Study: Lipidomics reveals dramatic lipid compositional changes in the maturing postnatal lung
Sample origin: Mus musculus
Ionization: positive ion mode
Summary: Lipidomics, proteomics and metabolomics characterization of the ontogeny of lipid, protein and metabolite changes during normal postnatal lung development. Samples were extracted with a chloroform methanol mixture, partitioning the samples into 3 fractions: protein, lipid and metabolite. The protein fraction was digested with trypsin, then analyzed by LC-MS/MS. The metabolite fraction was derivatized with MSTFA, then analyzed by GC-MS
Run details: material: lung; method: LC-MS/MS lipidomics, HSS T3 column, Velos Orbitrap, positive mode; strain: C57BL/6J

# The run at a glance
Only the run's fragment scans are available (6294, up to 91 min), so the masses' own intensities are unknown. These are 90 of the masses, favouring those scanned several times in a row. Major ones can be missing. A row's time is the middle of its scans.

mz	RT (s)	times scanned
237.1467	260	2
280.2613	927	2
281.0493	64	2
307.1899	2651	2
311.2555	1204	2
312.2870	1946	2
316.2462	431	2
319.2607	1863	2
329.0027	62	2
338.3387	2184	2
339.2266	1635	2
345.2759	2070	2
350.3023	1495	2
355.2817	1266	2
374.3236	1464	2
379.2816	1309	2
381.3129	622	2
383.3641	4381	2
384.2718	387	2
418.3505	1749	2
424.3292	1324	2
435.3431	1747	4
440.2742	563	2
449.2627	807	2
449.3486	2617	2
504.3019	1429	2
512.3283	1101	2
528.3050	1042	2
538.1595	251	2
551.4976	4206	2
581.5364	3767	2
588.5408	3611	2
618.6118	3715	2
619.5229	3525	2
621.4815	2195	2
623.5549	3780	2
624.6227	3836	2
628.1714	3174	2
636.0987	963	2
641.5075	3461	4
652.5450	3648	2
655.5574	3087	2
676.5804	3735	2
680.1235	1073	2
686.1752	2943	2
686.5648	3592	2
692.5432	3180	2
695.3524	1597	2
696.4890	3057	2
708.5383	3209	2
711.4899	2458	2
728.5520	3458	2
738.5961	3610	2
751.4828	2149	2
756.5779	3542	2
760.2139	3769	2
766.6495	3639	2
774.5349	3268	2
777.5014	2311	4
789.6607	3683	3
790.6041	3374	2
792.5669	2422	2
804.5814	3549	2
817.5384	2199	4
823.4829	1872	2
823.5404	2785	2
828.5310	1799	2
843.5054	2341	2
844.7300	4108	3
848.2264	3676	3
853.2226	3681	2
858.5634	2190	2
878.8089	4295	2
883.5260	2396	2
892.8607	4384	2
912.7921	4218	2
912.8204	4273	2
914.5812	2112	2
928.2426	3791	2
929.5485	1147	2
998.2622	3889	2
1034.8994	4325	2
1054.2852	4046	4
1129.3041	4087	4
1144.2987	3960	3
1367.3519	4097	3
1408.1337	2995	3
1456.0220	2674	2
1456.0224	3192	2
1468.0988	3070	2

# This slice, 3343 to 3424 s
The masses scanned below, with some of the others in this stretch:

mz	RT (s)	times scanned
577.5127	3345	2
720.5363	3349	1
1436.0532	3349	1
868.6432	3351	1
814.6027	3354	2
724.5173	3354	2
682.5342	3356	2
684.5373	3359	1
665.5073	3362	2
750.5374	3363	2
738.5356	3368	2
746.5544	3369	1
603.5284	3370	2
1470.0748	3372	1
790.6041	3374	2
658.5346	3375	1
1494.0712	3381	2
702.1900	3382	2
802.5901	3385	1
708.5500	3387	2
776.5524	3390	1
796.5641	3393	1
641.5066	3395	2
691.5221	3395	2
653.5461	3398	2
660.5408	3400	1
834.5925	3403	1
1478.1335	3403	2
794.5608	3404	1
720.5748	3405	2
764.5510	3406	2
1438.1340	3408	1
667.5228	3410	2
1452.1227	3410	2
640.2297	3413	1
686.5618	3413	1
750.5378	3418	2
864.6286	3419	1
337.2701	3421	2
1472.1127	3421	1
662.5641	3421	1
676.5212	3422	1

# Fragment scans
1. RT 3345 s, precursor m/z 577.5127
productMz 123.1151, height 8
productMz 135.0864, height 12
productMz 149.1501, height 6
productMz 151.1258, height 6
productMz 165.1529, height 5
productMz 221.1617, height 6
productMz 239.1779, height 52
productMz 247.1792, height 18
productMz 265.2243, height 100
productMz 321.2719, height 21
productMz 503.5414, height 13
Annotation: The ion is C37H69O4+. A better scan would help confirm this.

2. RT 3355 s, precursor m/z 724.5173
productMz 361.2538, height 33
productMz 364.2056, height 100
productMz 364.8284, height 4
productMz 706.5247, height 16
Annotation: Ion formula probably C41H75NO7P+. A better scan would help confirm this.

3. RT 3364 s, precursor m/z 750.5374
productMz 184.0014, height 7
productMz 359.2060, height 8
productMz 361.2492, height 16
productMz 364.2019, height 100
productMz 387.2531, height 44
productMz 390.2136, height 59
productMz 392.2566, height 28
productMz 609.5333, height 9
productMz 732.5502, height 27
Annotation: Likely the lipid PE 38:4 (C43H78NO8P, [M+H-H2O]+).
Annotated peaks: 364.2019 C20H31NO3P+ | 387.2531 C27H33NO+• | 392.2566 C26H34NO2+ | 609.5333 C38H74O3P+

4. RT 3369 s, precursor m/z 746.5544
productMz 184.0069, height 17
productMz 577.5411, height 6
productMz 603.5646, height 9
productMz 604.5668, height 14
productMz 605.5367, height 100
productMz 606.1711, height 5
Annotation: Precursor loses C2H8NO4P to 605.5367. Tentative formulas, best first: C41H82NO6P2+ 0.62.

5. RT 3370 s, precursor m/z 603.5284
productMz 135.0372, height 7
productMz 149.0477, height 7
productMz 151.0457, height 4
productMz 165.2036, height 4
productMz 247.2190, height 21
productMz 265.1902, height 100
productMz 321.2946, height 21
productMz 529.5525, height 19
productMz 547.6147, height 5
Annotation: The ion is C39H71O4+. A better scan would help confirm this. Some main peaks are unassigned, so the spectrum may be mixed.

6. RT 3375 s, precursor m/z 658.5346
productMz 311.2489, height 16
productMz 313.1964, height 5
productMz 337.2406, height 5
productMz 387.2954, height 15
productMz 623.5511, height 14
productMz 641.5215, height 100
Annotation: Ion formula probably C41H72NO5+. Some main peaks are unassigned, so the spectrum may be mixed.

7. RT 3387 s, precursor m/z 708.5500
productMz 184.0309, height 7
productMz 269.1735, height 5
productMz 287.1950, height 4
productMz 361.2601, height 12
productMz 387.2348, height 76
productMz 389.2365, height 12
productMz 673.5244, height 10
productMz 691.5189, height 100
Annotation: The ion is C45H74NO5+. A better scan would help confirm this.

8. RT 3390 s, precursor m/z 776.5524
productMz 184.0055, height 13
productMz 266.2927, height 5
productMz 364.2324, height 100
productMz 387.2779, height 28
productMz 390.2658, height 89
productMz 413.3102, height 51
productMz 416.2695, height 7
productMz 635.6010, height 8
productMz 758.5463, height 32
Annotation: Ion formula probably C45H79NO7P+. Class: Glycerophospholipids. A better scan would help confirm this.
Annotated peaks: 758.5463 C45H77NO6P+ loss of H2O

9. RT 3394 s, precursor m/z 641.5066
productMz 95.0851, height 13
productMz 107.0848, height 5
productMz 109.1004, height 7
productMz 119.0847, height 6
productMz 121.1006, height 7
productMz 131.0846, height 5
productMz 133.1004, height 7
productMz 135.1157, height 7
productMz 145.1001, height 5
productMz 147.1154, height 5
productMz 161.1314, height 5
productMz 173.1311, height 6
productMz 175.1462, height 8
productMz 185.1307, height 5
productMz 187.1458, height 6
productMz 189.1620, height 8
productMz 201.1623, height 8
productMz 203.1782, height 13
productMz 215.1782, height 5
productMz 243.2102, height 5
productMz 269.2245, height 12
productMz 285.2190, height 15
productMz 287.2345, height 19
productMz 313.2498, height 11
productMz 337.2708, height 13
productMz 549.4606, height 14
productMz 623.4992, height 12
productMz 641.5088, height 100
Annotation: Likely formula C41H68O5 ([M+H]+, ion C41H69O5+).
Annotated peaks: 95.0851 C7H11+ | 107.0848 C8H11+ | 109.1004 C8H13+ | 119.0847 C9H11+ | 121.1006 C9H13+ | 131.0846 C10H11+ | 133.1004 C10H13+ | 135.1157 C10H15+ | 145.1001 C11H13+ | 147.1154 C11H15+ | 161.1314 C12H17+ | 173.1311 C13H17+ | 175.1462 C13H19+ | 185.1307 C14H17+ | 189.1620 C14H21+ | 201.1623 C15H21+ | 203.1782 C15H23+ | 215.1782 C16H23+ | 243.2102 C18H27+ | 269.2245 C20H29+ | 285.2190 C20H29O+ | 287.2345 C20H31O+ | 313.2498 C22H33O+ | 337.2708 C21H37O3+ | 623.4992 C41H67O4+ loss of H2O | 641.5088 C41H69O5+ precursor

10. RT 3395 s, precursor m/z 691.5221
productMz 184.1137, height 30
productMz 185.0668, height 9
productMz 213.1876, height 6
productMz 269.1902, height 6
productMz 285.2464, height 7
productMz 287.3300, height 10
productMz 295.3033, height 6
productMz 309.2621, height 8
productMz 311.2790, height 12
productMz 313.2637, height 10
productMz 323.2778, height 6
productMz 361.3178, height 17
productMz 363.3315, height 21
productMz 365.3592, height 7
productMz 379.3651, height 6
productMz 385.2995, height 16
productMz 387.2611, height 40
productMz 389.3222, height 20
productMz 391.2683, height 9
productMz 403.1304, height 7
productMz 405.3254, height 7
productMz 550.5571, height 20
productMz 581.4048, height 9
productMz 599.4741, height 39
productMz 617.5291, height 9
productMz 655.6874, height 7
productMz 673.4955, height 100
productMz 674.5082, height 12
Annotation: Ion formula probably C45H71O5+. A better scan would help confirm this. Some main peaks are unassigned, so the spectrum may be mixed.

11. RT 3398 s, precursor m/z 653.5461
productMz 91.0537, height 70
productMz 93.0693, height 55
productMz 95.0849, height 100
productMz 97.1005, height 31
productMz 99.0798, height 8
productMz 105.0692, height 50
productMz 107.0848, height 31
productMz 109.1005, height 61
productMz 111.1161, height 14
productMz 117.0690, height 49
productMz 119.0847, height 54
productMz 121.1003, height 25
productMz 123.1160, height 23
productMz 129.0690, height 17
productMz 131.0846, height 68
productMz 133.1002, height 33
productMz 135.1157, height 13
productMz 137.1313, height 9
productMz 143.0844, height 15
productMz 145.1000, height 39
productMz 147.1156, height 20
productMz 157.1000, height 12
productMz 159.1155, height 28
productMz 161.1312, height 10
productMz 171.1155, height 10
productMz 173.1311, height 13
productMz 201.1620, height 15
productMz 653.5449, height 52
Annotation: The ion is C43H73O4+. Class: Glycerolipids.
Annotated peaks: 91.0537 C7H7+ | 93.0693 C7H9+ | 95.0849 C7H11+ | 97.1005 C7H13+ | 99.0798 C6H11O+ | 105.0692 C8H9+ | 107.0848 C8H11+ | 109.1005 C8H13+ | 111.1161 C8H15+ | 117.0690 C9H9+ | 119.0847 C9H11+ | 121.1003 C9H13+ | 123.1160 C9H15+ | 129.0690 C10H9+ | 131.0846 C10H11+ | 133.1002 C10H13+ | 135.1157 C10H15+ | 137.1313 C10H17+ | 143.0844 C11H11+ | 145.1000 C11H13+ | 147.1156 C11H15+ | 157.1000 C12H13+ | 159.1155 C12H15+ | 161.1312 C12H17+ | 171.1155 C13H15+ | 173.1311 C13H17+ | 201.1620 C15H21+ | 653.5449 C43H73O4+ precursor

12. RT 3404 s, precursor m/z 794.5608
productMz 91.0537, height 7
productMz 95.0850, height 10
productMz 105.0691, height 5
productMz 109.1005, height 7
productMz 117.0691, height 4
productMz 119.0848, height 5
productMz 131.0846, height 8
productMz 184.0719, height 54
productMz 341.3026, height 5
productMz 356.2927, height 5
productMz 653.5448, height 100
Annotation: The ion is C45H81NO8P+.

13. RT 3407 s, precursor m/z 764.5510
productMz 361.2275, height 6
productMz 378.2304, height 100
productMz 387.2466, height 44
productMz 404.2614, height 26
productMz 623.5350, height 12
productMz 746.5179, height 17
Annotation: Likely formula C44H78NO7P ([M+H]+, ion C44H79NO7P+). Class: Glycerophospholipids. A better scan would help confirm this.
Annotated peaks: 387.2466 C17H40O7P+ | 623.5350 C42H71O3+ | 746.5179 C44H75O7P+•

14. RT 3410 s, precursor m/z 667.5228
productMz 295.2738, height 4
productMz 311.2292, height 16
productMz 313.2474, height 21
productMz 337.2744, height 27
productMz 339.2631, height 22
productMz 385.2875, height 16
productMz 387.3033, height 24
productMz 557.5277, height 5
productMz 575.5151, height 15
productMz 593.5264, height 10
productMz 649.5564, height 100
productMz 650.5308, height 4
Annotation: Ion formula probably C43H71O5+. A better scan would help confirm this. Some main peaks are unassigned, so the spectrum may be mixed.

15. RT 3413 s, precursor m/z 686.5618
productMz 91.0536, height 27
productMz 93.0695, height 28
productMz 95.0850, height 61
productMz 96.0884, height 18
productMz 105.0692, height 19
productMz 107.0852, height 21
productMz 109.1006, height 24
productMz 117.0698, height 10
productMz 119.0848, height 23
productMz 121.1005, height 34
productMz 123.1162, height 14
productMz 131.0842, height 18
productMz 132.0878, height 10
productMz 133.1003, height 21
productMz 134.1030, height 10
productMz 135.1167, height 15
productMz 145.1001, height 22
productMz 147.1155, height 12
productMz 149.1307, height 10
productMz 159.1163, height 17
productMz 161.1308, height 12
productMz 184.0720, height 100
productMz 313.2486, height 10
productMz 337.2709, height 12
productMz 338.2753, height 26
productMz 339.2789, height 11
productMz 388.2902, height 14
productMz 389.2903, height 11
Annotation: By mass alone: 161.1308 C12H17+, 159.1163 C12H15+, 147.1155 C11H15+, 145.1001 C11H13+, 133.1003 C10H13+, 131.0842 C10H11+, 123.1162 C9H15+, 121.1005 C9H13+, 119.0848 C9H11+, 117.0698 C9H9+, 109.1006 C8H13+, 107.0852 C8H11+, 105.0692 C8H9+, 95.0850 C7H11+, 93.0695 C7H9+, 91.0536 C7H7+.

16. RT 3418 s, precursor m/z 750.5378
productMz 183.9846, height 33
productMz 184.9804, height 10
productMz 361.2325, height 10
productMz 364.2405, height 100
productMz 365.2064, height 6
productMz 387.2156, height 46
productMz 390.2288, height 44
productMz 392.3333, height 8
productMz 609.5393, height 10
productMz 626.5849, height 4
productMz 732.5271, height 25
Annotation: Ion formula probably C43H77NO7P+. A better scan would help confirm this.

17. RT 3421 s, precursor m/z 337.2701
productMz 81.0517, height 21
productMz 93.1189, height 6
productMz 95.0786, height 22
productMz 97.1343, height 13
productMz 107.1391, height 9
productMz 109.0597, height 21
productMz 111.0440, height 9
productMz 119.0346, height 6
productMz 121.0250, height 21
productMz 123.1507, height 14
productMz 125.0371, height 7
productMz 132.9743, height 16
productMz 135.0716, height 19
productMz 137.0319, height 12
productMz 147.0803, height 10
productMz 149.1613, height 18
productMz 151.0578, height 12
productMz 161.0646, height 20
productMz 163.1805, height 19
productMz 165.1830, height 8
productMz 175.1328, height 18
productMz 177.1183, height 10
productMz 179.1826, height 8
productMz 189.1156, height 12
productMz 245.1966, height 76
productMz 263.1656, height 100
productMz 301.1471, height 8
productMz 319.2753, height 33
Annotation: The ion is C21H37O3+. A better scan would help confirm this. Some main peaks are unassigned, so the spectrum may be mixed.

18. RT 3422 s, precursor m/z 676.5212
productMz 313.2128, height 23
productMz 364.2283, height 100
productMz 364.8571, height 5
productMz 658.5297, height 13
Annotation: Ion formula probably C37H75NO7P+.
Annotated peaks: 313.2128 C14H34O5P+

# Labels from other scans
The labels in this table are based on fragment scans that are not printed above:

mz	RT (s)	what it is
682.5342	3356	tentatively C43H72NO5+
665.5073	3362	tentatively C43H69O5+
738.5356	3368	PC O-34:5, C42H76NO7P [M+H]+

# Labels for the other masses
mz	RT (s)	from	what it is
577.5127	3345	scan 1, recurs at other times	probably C37H69O4+ (perhaps background, or a peak's tail)
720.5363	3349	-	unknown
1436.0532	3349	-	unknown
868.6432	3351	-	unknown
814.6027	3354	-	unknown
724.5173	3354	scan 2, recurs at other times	tentatively C41H75NO7P+ (perhaps background, or a peak's tail)
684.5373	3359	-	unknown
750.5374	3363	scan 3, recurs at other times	likely PE 38:4, C43H78NO8P [M+H-H2O]+ (perhaps background, or a peak's tail)
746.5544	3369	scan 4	unknown
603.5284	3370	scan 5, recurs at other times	probably C39H71O4+ (the spectrum may be mixed) (perhaps background, or a peak's tail)
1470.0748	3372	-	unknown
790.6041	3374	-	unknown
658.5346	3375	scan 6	tentatively C41H72NO5+ (the spectrum may be mixed)
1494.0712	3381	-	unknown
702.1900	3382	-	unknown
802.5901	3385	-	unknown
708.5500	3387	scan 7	probably C45H74NO5+
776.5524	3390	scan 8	tentatively C45H79NO7P+
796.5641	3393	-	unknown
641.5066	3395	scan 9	probably C41H68O5 [M+H]+
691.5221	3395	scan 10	tentatively C45H71O5+ (the spectrum may be mixed)
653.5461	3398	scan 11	C43H73O4+
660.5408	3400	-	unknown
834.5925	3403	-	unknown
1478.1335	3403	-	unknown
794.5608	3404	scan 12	probably C45H81NO8P+
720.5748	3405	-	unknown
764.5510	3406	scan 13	probably C44H78NO7P [M+H]+
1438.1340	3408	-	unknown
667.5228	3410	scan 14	tentatively C43H71O5+ (the spectrum may be mixed)
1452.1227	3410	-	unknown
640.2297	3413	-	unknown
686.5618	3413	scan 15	unknown
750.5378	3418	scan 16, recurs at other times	tentatively C43H77NO7P+ (perhaps background, or a peak's tail)
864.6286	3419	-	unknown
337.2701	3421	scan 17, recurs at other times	probably C21H37O3+ (the spectrum may be mixed) (perhaps background, or a peak's tail)
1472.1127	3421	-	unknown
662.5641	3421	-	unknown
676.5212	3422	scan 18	tentatively C37H75NO7P+